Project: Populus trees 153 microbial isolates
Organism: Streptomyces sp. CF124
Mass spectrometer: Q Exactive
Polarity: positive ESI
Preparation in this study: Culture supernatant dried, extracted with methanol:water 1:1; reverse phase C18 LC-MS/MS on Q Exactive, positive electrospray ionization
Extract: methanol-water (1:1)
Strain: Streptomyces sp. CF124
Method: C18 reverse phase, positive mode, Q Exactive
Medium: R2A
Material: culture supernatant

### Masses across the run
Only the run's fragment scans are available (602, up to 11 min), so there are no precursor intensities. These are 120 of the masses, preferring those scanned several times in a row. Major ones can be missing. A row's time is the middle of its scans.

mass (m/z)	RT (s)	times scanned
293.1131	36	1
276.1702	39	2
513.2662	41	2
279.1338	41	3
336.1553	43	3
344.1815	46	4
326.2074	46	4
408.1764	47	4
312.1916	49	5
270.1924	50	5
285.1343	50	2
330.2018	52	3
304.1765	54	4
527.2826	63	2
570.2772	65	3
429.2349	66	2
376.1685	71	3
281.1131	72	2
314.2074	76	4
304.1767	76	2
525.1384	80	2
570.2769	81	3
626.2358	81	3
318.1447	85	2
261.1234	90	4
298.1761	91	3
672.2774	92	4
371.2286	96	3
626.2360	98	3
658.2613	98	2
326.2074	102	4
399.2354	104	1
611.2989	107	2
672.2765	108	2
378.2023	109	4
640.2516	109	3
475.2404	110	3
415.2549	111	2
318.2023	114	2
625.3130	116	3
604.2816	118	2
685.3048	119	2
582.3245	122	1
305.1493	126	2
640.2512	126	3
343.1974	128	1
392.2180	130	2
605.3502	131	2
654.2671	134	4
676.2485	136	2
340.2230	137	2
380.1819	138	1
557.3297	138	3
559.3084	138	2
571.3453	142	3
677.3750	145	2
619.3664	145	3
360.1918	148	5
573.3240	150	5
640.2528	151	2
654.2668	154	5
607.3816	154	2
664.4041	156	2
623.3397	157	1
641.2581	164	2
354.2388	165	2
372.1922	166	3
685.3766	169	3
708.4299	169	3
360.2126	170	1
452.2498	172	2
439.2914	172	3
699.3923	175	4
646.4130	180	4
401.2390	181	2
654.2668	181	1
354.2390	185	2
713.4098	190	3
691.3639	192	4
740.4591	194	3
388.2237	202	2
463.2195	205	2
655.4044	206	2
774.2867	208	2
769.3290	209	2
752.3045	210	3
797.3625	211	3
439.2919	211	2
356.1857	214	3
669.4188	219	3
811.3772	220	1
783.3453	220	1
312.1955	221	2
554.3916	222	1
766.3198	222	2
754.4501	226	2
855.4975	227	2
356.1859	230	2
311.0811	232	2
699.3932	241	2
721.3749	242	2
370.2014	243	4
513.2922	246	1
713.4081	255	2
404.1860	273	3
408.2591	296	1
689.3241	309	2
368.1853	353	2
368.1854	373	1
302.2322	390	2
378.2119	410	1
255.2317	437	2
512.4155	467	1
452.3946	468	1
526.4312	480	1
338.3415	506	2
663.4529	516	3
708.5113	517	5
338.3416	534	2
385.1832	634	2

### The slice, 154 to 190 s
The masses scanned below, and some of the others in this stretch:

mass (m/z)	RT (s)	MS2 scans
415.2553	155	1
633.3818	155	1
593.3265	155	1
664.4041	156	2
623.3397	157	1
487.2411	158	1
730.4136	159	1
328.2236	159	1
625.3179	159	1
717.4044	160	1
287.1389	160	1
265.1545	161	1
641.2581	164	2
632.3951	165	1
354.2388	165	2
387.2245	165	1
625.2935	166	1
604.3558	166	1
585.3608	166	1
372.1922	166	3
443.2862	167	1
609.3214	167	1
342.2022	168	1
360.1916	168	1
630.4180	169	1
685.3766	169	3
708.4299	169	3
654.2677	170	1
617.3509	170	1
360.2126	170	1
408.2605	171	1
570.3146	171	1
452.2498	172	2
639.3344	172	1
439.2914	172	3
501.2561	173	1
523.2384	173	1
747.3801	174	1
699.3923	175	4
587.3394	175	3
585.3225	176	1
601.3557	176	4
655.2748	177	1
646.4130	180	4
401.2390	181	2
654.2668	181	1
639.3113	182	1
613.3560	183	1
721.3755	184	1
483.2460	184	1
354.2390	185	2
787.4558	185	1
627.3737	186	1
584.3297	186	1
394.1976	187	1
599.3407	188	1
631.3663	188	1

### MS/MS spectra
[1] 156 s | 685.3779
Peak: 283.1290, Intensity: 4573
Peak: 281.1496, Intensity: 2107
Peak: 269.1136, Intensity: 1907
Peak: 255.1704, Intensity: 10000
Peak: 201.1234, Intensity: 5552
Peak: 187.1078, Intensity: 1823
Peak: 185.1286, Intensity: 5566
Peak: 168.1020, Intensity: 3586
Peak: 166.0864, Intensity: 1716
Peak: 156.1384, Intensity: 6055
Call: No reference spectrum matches. No confident formula. Small ions: 166.0864 C9H12NO2+, 156.1384 C9H18NO+.

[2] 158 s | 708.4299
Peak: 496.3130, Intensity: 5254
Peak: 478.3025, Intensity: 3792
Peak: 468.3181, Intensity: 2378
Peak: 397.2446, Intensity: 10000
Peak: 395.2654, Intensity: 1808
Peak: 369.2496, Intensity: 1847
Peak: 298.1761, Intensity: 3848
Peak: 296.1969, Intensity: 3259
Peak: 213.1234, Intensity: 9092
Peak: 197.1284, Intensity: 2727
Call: Likely CC(C)C(NC(=O)C(NC(=O)C1CCCN1C(=O)C(N)C(C)O)C(C)C)C(=O)NC(C(=O)N1CCCC1C(=O)N1CCCC1C(=O)O)C(C)C or a close isomer (C34H57N7O9, [M+H]+). Estimated probability 0.80. Class: Polypeptides.
Peak assignments: 197.1284 C10H17N2O2+; 213.1234 C10H17N2O3+; 296.1969 C15H26N3O3+; 298.1761 C14H24N3O4+; 496.3130 C24H42N5O6+

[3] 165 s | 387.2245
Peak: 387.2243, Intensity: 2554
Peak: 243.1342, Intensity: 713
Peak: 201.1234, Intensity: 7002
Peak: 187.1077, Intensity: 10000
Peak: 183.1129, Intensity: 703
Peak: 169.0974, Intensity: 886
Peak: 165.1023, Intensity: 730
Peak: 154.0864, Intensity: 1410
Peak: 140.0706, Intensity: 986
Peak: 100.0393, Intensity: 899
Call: Likely Avaroferrin, O=C1CCC(=O)N(O)CCCCCNC(=O)CCC(=O)N(O)CCCCN1 (C17H30N4O6, [M+H]+). Estimated probability 0.72. Class: Macrolactams.
Possible structures for C17H30N4O6 [M+H]+ (probability): Avaroferrin, O=C1CCC(=O)N(O)CCCCCNC(=O)CCC(=O)N(O)CCCCN1 (72%); other (28%)
Peak assignments: 100.0393 C4H6NO2+; 140.0706 C7H10NO2+; 154.0864 C8H12NO2+; 165.1023 C9H13N2O+; 169.0974 C8H13N2O2+; 183.1129 C9H15N2O2+; 187.1077 C8H15N2O3+; 201.1234 C9H17N2O3+ (C8H14N2O3 lost); 243.1342 C11H19N2O4+ (C6H12N2O2 lost); 387.2243 precursor

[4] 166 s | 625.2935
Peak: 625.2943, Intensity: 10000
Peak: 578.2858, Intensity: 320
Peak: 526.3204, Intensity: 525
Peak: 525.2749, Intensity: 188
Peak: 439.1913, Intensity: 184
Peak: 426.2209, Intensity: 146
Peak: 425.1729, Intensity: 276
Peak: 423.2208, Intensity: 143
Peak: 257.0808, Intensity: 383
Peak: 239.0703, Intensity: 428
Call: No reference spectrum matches. No confident formula.

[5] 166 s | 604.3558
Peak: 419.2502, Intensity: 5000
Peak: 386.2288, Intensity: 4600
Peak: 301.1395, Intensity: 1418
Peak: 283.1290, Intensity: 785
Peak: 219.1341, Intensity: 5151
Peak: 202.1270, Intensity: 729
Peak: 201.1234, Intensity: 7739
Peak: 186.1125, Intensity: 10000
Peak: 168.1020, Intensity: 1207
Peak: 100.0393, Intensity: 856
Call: Ion C27H50N5O10+, likely [M+H]+ of C27H49N5O10; structure open. Estimated probability 0.97. Class: Fatty Acyls.
Possible structures for C27H49N5O10 [M+H]+ (probability): O=C(O)CCC(=O)NCCCCCN(O)C(=O)CCC(=O)NCCCCCN(O)C(=O)CCC(=O)NCCCCCO (in silico) (7%); CCCCCN(O)C(=O)CCC(=O)NCCCCCN(O)C(=O)CCC(=O)NCCCCCN(O)C(=O)CCC(=O)O (in silico) (4%); other (89%)
Peak assignments: 100.0393 C4H6NO2+; 168.1020 C9H14NO2+; 186.1125 C9H16NO3+; 201.1234 C9H17N2O3+; 219.1341 C9H19N2O4+; 283.1290 C13H19N2O5+; 301.1395 C13H21N2O6+; 386.2288 C18H32N3O6+; 419.2502 C18H35N4O7+ (C9H15NO3 lost)

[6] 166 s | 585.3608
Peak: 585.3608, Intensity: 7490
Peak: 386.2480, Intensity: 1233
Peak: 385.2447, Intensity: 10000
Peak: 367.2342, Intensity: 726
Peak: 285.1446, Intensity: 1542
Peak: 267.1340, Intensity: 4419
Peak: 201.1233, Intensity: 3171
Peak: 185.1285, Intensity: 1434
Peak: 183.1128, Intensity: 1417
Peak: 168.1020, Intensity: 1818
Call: [M+H]+ of dehydroxynocardamine (C27H48N6O8); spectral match. C1CCCNC(=O)CCC(=O)N(O)CCCCCNC(=O)CCC(=O)N(O)CCCCCNC(=O)CCC(=O)NC1. (Macrolactams).
Peak assignments: 168.1020 C9H14NO2+; 183.1128 C9H15N2O2+; 185.1285 C9H17N2O2+; 201.1233 C9H17N2O3+; 267.1340 C13H19N2O4+; 285.1446 C13H21N2O5+; 367.2342 C18H31N4O4+; 385.2447 C18H33N4O5+; 585.3608 precursor

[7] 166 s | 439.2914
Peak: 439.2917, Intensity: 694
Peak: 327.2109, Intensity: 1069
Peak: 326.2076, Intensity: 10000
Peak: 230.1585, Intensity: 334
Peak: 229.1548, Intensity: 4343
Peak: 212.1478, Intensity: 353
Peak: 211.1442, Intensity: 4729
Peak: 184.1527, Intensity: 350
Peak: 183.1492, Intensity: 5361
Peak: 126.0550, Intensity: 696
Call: Ion C22H39N4O5+, likely [M+H]+ of C22H38N4O5; structure open. Estimated probability 1.00. Class: Polypeptides.
Possible structures for C22H38N4O5 [M+H]+ (probability): CC(C)CC(N)C(=O)N1CCCC1C(=O)N1CCCC1C(=O)NC(CC(C)C)C(=O)O (9%); CCC(C)C(N)C(=O)N1CCCC1C(=O)N1CCCC1C(=O)NC(CC(C)C)C(=O)O (in silico) (7%); CCC(C)C(NC(=O)C1CCCN1C(=O)C1CCCN1C(=O)C(N)CC(C)C)C(=O)O (in silico) (4%); CCC(C)C(N)C(=O)N1CCCC1C(=O)N1CCCC1C(=O)NC(C(=O)O)C(C)CC (in silico) (4%); other (76%)
Peak assignments: 126.0550 C6H8NO2+; 183.1492 C10H19N2O+; 211.1442 C11H19N2O2+; 229.1548 C11H21N2O3+; 326.2076 C16H28N3O4+ (C6H11NO lost); 439.2917 precursor

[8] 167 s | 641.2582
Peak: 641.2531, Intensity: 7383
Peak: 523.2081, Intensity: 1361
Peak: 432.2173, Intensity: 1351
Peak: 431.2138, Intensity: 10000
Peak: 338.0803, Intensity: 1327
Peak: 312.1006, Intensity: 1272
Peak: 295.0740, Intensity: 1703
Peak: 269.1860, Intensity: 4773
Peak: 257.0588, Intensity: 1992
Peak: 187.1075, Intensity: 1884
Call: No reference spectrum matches. No confident formula.

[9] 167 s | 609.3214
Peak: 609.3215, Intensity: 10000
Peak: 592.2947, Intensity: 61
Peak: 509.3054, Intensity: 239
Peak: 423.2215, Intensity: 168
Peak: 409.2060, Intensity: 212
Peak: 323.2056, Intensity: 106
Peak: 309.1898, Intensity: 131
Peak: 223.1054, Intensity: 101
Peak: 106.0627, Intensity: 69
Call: [M+Na]+ of C26H46N6O9. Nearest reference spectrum desmethylenylnocardamine, O=C1CCC(=O)N(O)CCCCCNC(=O)CCC(=O)N(O)CCCCNC(=O)CCC(=O)N(O)CCCCCN1; the fit is partial, so an isomer is as likely. Belongs to Phenylpropanoids and polyketides / Macrolactams.
Peak assignments: 223.1054 C9H16N2NaO3+; 409.2060 C17H30N4NaO6+; 423.2215 C18H32N4NaO6+ (C8H14N2O3 lost); 509.3054 C22H42N6NaO6+ (C4H4O3 lost); 609.3215 precursor

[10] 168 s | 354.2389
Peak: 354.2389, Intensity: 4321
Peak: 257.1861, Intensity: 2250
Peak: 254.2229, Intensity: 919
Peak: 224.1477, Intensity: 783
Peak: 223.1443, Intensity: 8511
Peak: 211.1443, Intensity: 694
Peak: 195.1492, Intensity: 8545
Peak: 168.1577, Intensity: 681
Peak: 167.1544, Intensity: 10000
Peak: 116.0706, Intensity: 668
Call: Ion C18H32N3O4+, likely [M+H]+ of C18H31N3O4; structure open. Estimated probability 0.92. Class: Carboxylic acids and derivatives.
Peak assignments: 116.0706 C5H10NO2+; 167.1544 C10H19N2+ (C8H13NO4 lost); 195.1492 C11H19N2O+ (C7H13NO3 lost); 211.1443 C11H19N2O2+ (C7H13NO2 lost); 223.1443 C12H19N2O2+ (C6H13NO2 lost); 254.2229 C14H28N3O+ (C4H4O3 lost); 257.1861 C13H25N2O3+ (C5H7NO lost); 354.2389 precursor

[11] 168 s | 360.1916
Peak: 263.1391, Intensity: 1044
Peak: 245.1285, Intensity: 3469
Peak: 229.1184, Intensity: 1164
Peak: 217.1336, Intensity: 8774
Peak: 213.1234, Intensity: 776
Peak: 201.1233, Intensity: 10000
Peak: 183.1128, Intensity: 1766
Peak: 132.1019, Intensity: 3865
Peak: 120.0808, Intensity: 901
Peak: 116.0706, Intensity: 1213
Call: Ion C19H26N3O4+, likely [M+H]+ of C19H25N3O4; structure open. Estimated probability 0.96. Class: Polypeptides.
Possible structures for C19H25N3O4 [M+H]+ (probability): Pro-Phe-Pro, O=C(NC(Cc1ccccc1)C(=O)N1CCCC1C(=O)O)C1CCCN1 (46%); Phe-Pro-Pro, NC(Cc1ccccc1)C(=O)N1CCCC1C(=O)N1CCCC1C(=O)O (19%); other (35%)
Peak assignments: 116.0706 C5H10NO2+; 120.0808 C8H10N+; 132.1019 C6H14NO2+; 183.1128 C9H15N2O2+ (C10H11NO2 lost); 201.1233 C9H17N2O3+ (C10H9NO lost); 213.1234 C10H17N2O3+ (C9H9NO lost); 217.1336 C13H17N2O+ (C6H9NO3 lost); 229.1184 C10H17N2O4+ (C9H9N lost); 245.1285 C14H17N2O2+ (C5H9NO2 lost); 263.1391 C14H19N2O3+ (C5H7NO lost)

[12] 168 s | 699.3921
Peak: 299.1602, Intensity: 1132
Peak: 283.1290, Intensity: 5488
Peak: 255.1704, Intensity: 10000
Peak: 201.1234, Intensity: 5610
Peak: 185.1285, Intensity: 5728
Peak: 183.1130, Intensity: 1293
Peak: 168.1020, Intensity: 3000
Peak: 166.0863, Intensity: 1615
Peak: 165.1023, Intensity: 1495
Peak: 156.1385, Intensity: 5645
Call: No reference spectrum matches. Candidate ion formulas, none certain: C32H55N6O11+ 0.14. Small ions: 165.1023 C9H13N2O+, 156.1385 C9H18NO+.

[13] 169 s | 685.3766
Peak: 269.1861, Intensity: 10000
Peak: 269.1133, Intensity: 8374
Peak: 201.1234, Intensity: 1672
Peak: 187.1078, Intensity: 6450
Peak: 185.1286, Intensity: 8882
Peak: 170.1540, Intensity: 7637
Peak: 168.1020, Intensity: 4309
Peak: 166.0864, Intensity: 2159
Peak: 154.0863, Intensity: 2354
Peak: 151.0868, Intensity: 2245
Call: Ion formula probably C29H54N6NaO11+. This ion alone may not settle the call. Estimated probability 0.53.
Peak assignments: 151.0868 C8H11N2O+; 154.0863 C8H12NO2+; 166.0864 C9H12NO2+; 168.1020 C9H14NO2+; 170.1540 C10H20NO+; 185.1286 C9H17N2O2+; 187.1078 C8H15N2O3+; 201.1234 C9H17N2O3+; 269.1133 C12H17N2O5+; 269.1861 C14H25N2O3+

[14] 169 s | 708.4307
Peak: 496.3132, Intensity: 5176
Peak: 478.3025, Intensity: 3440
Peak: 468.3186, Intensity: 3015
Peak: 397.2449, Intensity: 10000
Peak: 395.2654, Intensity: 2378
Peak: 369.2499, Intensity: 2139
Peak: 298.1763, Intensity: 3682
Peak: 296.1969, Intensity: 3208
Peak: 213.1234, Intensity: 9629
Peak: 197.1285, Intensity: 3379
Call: Likely CC(C)C(NC(=O)C(NC(=O)C1CCCN1C(=O)C(N)C(C)O)C(C)C)C(=O)NC(C(=O)N1CCCC1C(=O)N1CCCC1C(=O)O)C(C)C or a close isomer (C34H57N7O9, [M+H]+). Estimated probability 0.79. Class: Polypeptides.
Peak assignments: 197.1285 C10H17N2O2+; 213.1234 C10H17N2O3+; 296.1969 C15H26N3O3+; 369.2499 C18H33N4O4+; 397.2449 C19H33N4O5+; 468.3186 C23H42N5O5+; 496.3132 C24H42N5O6+

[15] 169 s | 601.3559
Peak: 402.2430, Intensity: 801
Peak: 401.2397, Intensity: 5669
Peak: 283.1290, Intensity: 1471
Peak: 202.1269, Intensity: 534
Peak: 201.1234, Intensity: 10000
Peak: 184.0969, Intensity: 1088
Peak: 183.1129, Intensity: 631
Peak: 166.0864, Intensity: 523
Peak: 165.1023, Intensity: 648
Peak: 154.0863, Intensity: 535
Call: [M+H]+, C27H48N6O9, O=C1CCC(=O)N(O)CCCCCNC(=O)CCC(=O)N(O)CCCCCNC(=O)CCC(=O)N(O)CCCCCN1, deferrioxamine E [level 2]. (Phenylpropanoids and polyketides / Macrolactams).
Peak assignments: 154.0863 C8H12NO2+; 165.1023 C9H13N2O+; 166.0864 C9H12NO2+; 183.1129 C9H15N2O2+; 184.0969 C9H14NO3+; 201.1234 C9H17N2O3+; 283.1290 C13H19N2O5+; 401.2397 C18H33N4O6+

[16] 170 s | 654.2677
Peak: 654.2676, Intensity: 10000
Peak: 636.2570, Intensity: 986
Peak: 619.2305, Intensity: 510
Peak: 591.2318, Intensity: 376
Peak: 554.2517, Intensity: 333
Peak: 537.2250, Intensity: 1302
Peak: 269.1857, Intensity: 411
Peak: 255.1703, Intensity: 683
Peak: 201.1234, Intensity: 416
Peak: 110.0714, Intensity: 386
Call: Formula only (level 4): ion C31H37FN7O8+; adduct uncertain.
Peak assignments: 110.0714 C5H8N3+; 201.1234 C9H17N2O3+; 255.1703 C13H23N2O3+; 269.1857 C14H25N2O3+; 591.2318 C30H33N5O8+•; 619.2305 C31H32FN6O7+ (H2O + NH3 lost); 636.2570 C31H35FN7O7+ (H2O lost); 654.2676 precursor

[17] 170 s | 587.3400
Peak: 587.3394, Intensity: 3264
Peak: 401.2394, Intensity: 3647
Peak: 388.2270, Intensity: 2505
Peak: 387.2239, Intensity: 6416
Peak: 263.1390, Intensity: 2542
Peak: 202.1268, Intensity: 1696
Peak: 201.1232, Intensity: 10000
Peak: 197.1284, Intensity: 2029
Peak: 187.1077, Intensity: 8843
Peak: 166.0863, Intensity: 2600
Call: Tentative: desmethylenylnocardamine (C26H46N6O9, [M+H]+), O=C1CCC(=O)N(O)CCCCCNC(=O)CCC(=O)N(O)CCCCNC(=O)CCC(=O)N(O)CCCCCN1, or a close isomer. Compound class: Phenylpropanoids and polyketides > Macrolactams.
Peak assignments: 166.0863 C9H12NO2+; 187.1077 C8H15N2O3+; 201.1232 C9H17N2O3+; 387.2239 C17H31N4O6+; 401.2394 C18H33N4O6+ (C8H14N2O3 lost); 587.3394 precursor

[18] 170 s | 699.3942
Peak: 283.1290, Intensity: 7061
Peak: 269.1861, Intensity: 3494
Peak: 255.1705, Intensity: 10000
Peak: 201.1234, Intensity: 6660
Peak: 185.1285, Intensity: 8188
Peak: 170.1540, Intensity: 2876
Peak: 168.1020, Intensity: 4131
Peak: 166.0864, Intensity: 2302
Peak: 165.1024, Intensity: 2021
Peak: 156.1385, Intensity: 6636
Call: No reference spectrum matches. No confident formula. Small ions: 170.1540 C10H20NO+, 166.0864 C9H12NO2+, 165.1024 C9H13N2O+, 156.1385 C9H18NO+.

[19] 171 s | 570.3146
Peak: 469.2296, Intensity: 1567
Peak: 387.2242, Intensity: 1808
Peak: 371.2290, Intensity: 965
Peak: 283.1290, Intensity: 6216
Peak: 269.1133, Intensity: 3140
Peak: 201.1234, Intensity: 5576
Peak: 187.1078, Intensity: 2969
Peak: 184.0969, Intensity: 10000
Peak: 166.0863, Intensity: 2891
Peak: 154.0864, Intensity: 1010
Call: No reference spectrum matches. No confident formula. Small ions: 154.0864 C8H12NO2+.

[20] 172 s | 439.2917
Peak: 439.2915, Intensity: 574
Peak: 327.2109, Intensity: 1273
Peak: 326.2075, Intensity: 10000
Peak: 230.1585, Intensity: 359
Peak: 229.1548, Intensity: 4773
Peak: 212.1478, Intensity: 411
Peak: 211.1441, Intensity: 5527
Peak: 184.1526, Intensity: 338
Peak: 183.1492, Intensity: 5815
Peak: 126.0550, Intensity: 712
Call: Ion C22H39N4O5+, likely [M+H]+ of C22H38N4O5; structure open. Estimated probability 1.00. Class: Polypeptides.
Possible structures for C22H38N4O5 [M+H]+ (probability): CC(C)CC(N)C(=O)N1CCCC1C(=O)N1CCCC1C(=O)NC(CC(C)C)C(=O)O (9%); CCC(C)C(N)C(=O)N1CCCC1C(=O)N1CCCC1C(=O)NC(CC(C)C)C(=O)O (in silico) (7%); CCC(C)C(NC(=O)C1CCCN1C(=O)C1CCCN1C(=O)C(N)CC(C)C)C(=O)O (in silico) (4%); CCC(C)C(N)C(=O)N1CCCC1C(=O)N1CCCC1C(=O)NC(C(=O)O)C(C)CC (in silico) (4%); other (76%)
Peak assignments: 126.0550 C6H8NO2+; 183.1492 C10H19N2O+; 211.1441 C11H19N2O2+; 229.1548 C11H21N2O3+; 326.2075 C16H28N3O4+ (C6H11NO lost); 439.2915 precursor

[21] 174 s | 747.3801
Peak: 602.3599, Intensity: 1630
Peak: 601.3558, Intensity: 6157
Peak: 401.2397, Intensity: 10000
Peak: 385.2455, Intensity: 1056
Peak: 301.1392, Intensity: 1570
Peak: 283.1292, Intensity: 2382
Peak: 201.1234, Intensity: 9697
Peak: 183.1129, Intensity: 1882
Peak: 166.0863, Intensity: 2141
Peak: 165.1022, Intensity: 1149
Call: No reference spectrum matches. Candidate ion formulas, none certain: C37H55N4O12+ 0.11. Small ions: 165.1022 C9H13N2O+.

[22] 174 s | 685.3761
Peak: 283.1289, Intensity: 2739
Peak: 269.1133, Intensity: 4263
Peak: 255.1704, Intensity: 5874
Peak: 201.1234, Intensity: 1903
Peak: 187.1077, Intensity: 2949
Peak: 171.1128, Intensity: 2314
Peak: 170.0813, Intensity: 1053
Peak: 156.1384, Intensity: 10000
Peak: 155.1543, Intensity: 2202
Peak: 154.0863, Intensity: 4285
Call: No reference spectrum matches. Candidate ion formulas, none certain: C31H53N6O11+ 0.41. Small ions: 171.1128 C8H15N2O2+, 170.0813 C8H12NO3+, 156.1384 C9H18NO+, 155.1543 C9H19N2+, 154.0863 C8H12NO2+.

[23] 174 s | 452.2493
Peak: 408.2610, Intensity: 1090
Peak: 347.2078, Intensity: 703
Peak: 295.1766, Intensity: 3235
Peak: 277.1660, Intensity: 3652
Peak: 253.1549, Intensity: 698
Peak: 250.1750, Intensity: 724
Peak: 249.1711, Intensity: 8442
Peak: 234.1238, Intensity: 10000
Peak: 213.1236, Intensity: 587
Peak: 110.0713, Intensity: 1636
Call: Ion formula probably C21H34N5O6+. Estimated probability 0.60.
Peak assignments: 110.0713 C5H8N3+; 213.1236 C10H17N2O3+; 234.1238 C12H16N3O2+; 249.1711 C13H21N4O+; 253.1549 C13H21N2O3+ (C8H13N3O3 lost); 277.1660 C14H21N4O2+ (C7H13NO4 lost); 295.1766 C14H23N4O3+ (C7H11NO3 lost); 347.2078 C18H27N4O3+ (C3H7NO3 lost); 408.2610 C20H34N5O4+ (CO2 lost)

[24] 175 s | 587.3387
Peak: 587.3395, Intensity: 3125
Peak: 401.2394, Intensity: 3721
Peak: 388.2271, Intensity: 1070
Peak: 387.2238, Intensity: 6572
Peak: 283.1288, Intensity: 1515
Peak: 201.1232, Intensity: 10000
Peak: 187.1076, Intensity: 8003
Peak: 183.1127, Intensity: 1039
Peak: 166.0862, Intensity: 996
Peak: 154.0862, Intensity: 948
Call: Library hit: desmethylenylnocardamine; C26H46N6O9; [M+H]+; O=C1CCC(=O)N(O)CCCCCNC(=O)CCC(=O)N(O)CCCCNC(=O)CCC(=O)N(O)CCCCCN1. (Macrolactams).
Peak assignments: 154.0862 C8H12NO2+; 166.0862 C9H12NO2+; 183.1127 C9H15N2O2+; 187.1076 C8H15N2O3+; 201.1232 C9H17N2O3+; 283.1288 C13H19N2O5+; 387.2238 C17H31N4O6+; 401.2394 C18H33N4O6+ (C8H14N2O3 lost); 587.3395 precursor

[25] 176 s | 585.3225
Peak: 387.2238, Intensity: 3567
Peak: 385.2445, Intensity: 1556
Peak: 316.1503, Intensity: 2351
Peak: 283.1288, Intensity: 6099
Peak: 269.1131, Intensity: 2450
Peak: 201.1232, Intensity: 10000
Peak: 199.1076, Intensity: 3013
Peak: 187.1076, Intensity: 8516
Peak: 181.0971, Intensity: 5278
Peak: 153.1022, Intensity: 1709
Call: Ion C26H45N6O9+, likely [M+H]+ of C26H44N6O9; structure open. Estimated probability 0.96. Class: Macrolactams.
Possible structures for C26H44N6O9 [M+H]+ (probability): O=C1CCC(=O)N(O)C=CCCCNC(=O)CCC(=O)N(O)CCCCCNC(=O)CCC(=O)N(O)CCCCN1 (in silico) (14%); other (86%)
Peak assignments: 153.1022 C8H13N2O+; 181.0971 C9H13N2O2+; 187.1076 C8H15N2O3+; 199.1076 C9H15N2O3+; 201.1232 C9H17N2O3+; 269.1131 C12H17N2O5+; 283.1288 C13H19N2O5+; 316.1503 C13H22N3O6+; 387.2238 C17H31N4O6+ (C9H14N2O3 lost)

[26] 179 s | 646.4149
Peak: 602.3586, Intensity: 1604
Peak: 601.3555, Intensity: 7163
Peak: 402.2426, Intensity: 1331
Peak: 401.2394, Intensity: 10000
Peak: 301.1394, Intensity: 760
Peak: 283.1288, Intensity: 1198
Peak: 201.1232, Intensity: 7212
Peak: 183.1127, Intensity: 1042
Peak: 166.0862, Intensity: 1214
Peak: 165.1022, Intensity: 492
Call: Ion C29H56N7O9+, likely [M+H]+ of C29H55N7O9; structure open. Estimated probability 0.72.
Peak assignments: 165.1022 C9H13N2O+; 166.0862 C9H12NO2+; 183.1127 C9H15N2O2+; 201.1232 C9H17N2O3+; 283.1288 C13H19N2O5+; 301.1394 C13H21N2O6+; 401.2394 C18H33N4O6+; 601.3555 C27H49N6O9+ (C2H7N lost)

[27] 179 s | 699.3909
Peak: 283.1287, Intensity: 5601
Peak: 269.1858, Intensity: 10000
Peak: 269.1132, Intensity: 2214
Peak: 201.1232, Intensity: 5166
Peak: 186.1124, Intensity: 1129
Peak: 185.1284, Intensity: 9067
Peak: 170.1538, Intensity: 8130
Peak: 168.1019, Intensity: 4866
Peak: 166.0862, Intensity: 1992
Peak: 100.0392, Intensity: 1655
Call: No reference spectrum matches. Candidate ion formulas, none certain: C31H59N2O15+ 0.24. Small ions: 170.1538 C10H20NO+, 100.0392 C4H6NO2+.

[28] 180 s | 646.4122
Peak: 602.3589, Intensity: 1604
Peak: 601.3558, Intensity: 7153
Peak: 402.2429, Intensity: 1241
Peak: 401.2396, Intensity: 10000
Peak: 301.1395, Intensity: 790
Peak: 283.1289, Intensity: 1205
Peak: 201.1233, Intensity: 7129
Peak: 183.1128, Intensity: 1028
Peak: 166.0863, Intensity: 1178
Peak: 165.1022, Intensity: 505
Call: Ion C29H56N7O9+, likely [M+H]+ of C29H55N7O9; structure open. Estimated probability 0.72.
Peak assignments: 165.1022 C9H13N2O+; 166.0863 C9H12NO2+; 183.1128 C9H15N2O2+; 201.1233 C9H17N2O3+; 283.1289 C13H19N2O5+; 301.1395 C13H21N2O6+; 401.2396 C18H33N4O6+; 601.3558 C27H49N6O9+ (C2H7N lost)

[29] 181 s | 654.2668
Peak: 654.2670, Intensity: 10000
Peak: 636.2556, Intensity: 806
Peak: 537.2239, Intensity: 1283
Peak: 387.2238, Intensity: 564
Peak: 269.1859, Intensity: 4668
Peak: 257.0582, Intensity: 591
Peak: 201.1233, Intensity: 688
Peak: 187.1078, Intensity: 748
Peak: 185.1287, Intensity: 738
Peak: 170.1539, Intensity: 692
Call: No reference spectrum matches. No confident formula. Losses from the precursor: H2O to 636.2556. Small ions: 170.1539 C10H20NO+.

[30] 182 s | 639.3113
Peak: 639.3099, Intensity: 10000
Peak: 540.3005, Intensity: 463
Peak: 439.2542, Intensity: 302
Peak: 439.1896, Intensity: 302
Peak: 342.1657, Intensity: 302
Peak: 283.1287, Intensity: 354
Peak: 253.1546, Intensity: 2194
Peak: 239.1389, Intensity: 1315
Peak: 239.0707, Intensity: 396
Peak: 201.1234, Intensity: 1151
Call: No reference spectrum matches. No confident formula.

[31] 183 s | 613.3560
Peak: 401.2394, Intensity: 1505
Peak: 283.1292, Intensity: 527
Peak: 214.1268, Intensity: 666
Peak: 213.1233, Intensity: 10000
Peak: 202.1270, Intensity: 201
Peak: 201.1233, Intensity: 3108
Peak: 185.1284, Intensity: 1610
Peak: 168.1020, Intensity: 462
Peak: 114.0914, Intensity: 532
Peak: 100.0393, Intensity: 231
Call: Ion C28H49N6O9+, likely [M+H]+ of C28H48N6O9; structure open. Estimated probability 0.89.
Peak assignments: 114.0914 C6H12NO+; 168.1020 C9H14NO2+; 185.1284 C9H17N2O2+; 201.1233 C9H17N2O3+; 213.1233 C10H17N2O3+; 401.2394 C18H33N4O6+

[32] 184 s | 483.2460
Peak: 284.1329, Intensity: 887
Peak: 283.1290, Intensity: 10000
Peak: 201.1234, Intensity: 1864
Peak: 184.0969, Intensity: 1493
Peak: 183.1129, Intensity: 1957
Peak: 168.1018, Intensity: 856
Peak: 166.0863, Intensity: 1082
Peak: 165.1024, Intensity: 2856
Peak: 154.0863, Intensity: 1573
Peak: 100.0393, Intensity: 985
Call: Ion formula probably C22H35N4O8+. Estimated probability 0.57.
Peak assignments: 100.0393 C4H6NO2+; 154.0863 C8H12NO2+; 165.1024 C9H13N2O+; 166.0863 C9H12NO2+; 168.1018 C9H14NO2+; 183.1129 C9H15N2O2+; 184.0969 C9H14NO3+; 201.1234 C9H17N2O3+; 283.1290 C13H19N2O5+

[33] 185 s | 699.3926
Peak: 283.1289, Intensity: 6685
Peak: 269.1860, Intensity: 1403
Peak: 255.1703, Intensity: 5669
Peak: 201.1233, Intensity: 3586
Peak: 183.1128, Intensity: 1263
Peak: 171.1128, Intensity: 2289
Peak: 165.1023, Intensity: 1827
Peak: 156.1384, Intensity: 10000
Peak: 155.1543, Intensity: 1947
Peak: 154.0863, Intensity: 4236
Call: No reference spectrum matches. No confident formula. Small ions: 171.1128 C8H15N2O2+, 165.1023 C9H13N2O+, 156.1384 C9H18NO+, 155.1543 C9H19N2+, 154.0863 C8H12NO2+.

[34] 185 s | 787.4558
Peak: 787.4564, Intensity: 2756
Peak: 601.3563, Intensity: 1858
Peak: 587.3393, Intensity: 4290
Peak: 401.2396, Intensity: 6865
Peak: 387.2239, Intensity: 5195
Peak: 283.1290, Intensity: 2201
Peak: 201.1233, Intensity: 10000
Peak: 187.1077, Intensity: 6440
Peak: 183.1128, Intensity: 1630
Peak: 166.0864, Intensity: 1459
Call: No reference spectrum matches. No confident formula. Small ions: 166.0864 C9H12NO2+.

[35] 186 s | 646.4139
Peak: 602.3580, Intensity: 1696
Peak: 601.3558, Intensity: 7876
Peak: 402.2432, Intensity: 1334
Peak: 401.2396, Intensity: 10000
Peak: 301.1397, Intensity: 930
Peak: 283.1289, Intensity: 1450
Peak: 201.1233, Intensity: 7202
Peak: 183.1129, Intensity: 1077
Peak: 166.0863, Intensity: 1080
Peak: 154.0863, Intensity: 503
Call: Ion C29H56N7O9+, likely [M+H]+ of C29H55N7O9; structure open. Estimated probability 0.72.
Peak assignments: 154.0863 C8H12NO2+; 166.0863 C9H12NO2+; 183.1129 C9H15N2O2+; 201.1233 C9H17N2O3+; 283.1289 C13H19N2O5+; 401.2396 C18H33N4O6+; 601.3558 C27H49N6O9+ (C2H7N lost)

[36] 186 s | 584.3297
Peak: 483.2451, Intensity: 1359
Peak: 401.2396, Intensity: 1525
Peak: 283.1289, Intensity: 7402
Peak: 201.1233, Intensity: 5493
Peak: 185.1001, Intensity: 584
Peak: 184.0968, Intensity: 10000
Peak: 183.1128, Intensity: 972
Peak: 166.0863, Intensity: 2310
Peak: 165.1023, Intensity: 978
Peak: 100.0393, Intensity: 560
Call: Ion C27H46N5O9+, likely [M+H]+ of C27H45N5O9; structure open. Estimated probability 0.78.
Peak assignments: 100.0393 C4H6NO2+; 165.1023 C9H13N2O+; 166.0863 C9H12NO2+; 183.1128 C9H15N2O2+; 184.0968 C9H14NO3+; 201.1233 C9H17N2O3+; 283.1289 C13H19N2O5+; 401.2396 C18H33N4O6+ (C9H13NO3 lost); 483.2451 C22H35N4O8+ (C5H11NO lost)

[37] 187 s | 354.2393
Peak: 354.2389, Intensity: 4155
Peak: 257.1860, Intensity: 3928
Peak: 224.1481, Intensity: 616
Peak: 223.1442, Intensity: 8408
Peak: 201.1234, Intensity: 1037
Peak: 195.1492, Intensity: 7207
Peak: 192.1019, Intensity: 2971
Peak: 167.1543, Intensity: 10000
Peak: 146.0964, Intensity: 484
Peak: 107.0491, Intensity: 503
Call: Ion C18H32N3O4+, likely [M+H]+ of C18H31N3O4; structure open. Estimated probability 0.91. Class: Carboxylic acids and derivatives.
Peak assignments: 107.0491 C7H7O+; 146.0964 C10H12N+; 167.1543 C10H19N2+ (C8H13NO4 lost); 192.1019 C11H14NO2+ (C7H18N2O2 lost); 195.1492 C11H19N2O+ (C7H13NO3 lost); 201.1234 C9H17N2O3+ (C9H15NO lost); 223.1442 C12H19N2O2+ (C6H13NO2 lost); 257.1860 C13H25N2O3+ (C5H7NO lost); 354.2389 precursor

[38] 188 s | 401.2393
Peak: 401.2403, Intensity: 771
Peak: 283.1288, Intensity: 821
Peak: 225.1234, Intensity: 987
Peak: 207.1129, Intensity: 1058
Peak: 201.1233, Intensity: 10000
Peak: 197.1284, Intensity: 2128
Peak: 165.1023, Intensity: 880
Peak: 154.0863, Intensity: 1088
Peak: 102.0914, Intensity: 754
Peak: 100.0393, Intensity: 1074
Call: Ion formula C18H33N4O6+; adduct and structure open. Estimated probability 1.00. Class: Macrolactams.
Peak assignments: 100.0393 C4H6NO2+; 102.0914 C5H12NO+; 154.0863 C8H12NO2+; 165.1023 C9H13N2O+; 197.1284 C10H17N2O2+; 201.1233 C9H17N2O3+; 207.1129 C11H15N2O2+ (C7H18N2O4 lost); 225.1234 C11H17N2O3+ (C7H16N2O3 lost); 283.1288 C13H19N2O5+ (C5H14N2O lost); 401.2403 precursor

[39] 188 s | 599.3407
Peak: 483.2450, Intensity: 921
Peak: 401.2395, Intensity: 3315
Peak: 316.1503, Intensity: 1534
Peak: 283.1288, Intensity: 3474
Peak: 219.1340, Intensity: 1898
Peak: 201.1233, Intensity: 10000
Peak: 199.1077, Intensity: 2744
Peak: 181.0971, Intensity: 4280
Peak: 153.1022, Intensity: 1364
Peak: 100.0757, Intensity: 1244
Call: Ion C27H47N6O9+, likely [M+H]+ of C27H46N6O9; structure open. Estimated probability 0.88. Class: Macrolactams.
Possible structures for C27H46N6O9 [M+H]+ (probability): O=C1CCC(=O)N(O)CCCCCNC(=O)CCC(=O)N(O)CCCCCNC(=O)CCC(=O)N(O)CCCC=CN1 (in silico) (15%); other (85%)
Peak assignments: 100.0757 C5H10NO+; 153.1022 C8H13N2O+; 181.0971 C9H13N2O2+; 199.1077 C9H15N2O3+; 201.1233 C9H17N2O3+; 219.1340 C9H19N2O4+; 283.1288 C13H19N2O5+; 316.1503 C13H22N3O6+; 401.2395 C18H33N4O6+ (C9H14N2O3 lost); 483.2450 C22H35N4O8+ (C5H12N2O lost)

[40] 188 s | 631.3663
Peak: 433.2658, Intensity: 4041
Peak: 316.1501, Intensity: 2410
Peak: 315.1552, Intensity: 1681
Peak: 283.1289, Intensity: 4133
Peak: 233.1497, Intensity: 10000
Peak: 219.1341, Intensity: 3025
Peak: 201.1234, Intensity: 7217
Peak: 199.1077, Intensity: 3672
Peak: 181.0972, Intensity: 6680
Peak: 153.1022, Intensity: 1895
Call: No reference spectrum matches. Candidate ion formulas, none certain: C28H51N6O10+ 0.72. The first would be C28H50N6O10 as [M+H]+. Under C28H51N6O10+: assigned ions: 433.2658 C19H37N4O7+, 316.1501 C13H22N3O6+, 283.1289 C13H19N2O5+, 233.1497 C10H21N2O4+, 219.1341 C9H19N2O4+, 201.1234 C9H17N2O3+, 199.1077 C9H15N2O3+, 181.0972 C9H13N2O2+, 153.1022 C8H13N2O+.

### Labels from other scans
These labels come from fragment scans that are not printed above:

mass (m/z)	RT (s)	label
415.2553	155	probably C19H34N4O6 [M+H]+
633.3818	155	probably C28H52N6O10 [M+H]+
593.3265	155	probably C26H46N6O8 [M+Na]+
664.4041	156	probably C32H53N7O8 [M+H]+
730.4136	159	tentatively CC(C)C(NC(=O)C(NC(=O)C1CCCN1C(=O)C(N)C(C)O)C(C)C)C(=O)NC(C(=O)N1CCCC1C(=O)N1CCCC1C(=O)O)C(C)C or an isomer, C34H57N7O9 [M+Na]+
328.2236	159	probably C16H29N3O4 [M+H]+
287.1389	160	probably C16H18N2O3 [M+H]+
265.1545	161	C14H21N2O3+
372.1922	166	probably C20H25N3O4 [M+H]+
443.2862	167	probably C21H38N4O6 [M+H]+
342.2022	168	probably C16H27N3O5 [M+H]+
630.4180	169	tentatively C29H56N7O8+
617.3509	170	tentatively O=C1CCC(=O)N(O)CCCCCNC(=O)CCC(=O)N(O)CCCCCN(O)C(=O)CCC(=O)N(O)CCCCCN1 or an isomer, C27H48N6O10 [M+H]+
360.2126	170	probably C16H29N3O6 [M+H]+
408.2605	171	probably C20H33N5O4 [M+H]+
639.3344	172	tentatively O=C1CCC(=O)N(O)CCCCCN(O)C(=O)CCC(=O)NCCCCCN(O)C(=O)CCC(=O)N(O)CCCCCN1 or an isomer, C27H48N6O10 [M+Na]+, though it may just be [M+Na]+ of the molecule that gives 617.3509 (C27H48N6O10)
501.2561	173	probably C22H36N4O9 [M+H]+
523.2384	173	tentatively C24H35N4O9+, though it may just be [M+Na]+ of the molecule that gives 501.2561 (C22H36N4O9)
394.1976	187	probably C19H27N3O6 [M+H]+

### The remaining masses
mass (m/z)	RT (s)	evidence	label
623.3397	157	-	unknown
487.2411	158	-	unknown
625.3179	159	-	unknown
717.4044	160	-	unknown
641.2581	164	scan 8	unknown
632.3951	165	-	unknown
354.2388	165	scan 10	probably C18H31N3O4 [M+H]+
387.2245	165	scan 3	likely Avaroferrin, C17H30N4O6 [M+H]+
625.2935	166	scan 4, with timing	probably [M+K]+ of the molecule that gives 609.3214 (tentatively desmethylenylnocardamine or an isomer)
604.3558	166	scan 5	probably C27H49N5O10 [M+H]+
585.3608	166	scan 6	putatively dehydroxynocardamine, C27H48N6O8 [M+H]+
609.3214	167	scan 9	tentatively desmethylenylnocardamine or an isomer, C26H46N6O9 [M+Na]+
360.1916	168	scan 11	probably C19H25N3O4 [M+H]+
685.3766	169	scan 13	tentatively C29H54N6NaO11+
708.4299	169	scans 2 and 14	likely CC(C)C(NC(=O)C(NC(=O)C1CCCN1C(=O)C(N)C(C)O)C(C)C)C(=O)NC(C(=O)N1CCCC1C(=O)N1CCCC1C(=O)O)C(C)C or an isomer, C34H57N7O9 [M+H]+
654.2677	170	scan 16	C31H37FN7O8+
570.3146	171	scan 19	unknown
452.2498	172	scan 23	tentatively C21H34N5O6+
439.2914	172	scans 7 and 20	probably C22H38N4O5 [M+H]+
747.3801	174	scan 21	unknown
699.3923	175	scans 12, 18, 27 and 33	unknown
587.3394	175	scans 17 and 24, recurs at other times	putatively desmethylenylnocardamine, C26H46N6O9 [M+H]+ (perhaps background, or a peak's tail)
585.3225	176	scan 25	probably C26H44N6O9 [M+H]+
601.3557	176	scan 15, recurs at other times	putatively deferrioxamine E, C27H48N6O9 [M+H]+ (perhaps background, or a peak's tail)
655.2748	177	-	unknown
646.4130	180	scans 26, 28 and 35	probably C29H55N7O9 [M+H]+
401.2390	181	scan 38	C18H33N4O6+
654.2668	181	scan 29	unknown
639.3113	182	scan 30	unknown
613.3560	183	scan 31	probably C28H48N6O9 [M+H]+
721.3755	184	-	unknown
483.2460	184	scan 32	tentatively C22H35N4O8+
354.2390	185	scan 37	probably C18H31N3O4 [M+H]+
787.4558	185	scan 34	unknown
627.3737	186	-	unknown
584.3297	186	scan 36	probably C27H45N5O9 [M+H]+
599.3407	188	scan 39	probably C27H46N6O9 [M+H]+
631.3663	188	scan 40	unknown

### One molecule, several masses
- At 167 s, 2 masses probably come from one molecule, tentatively desmethylenylnocardamine or an isomer (C26H46N6O9): 609.3214 [M+Na]+ and 625.2935 [M+K]+.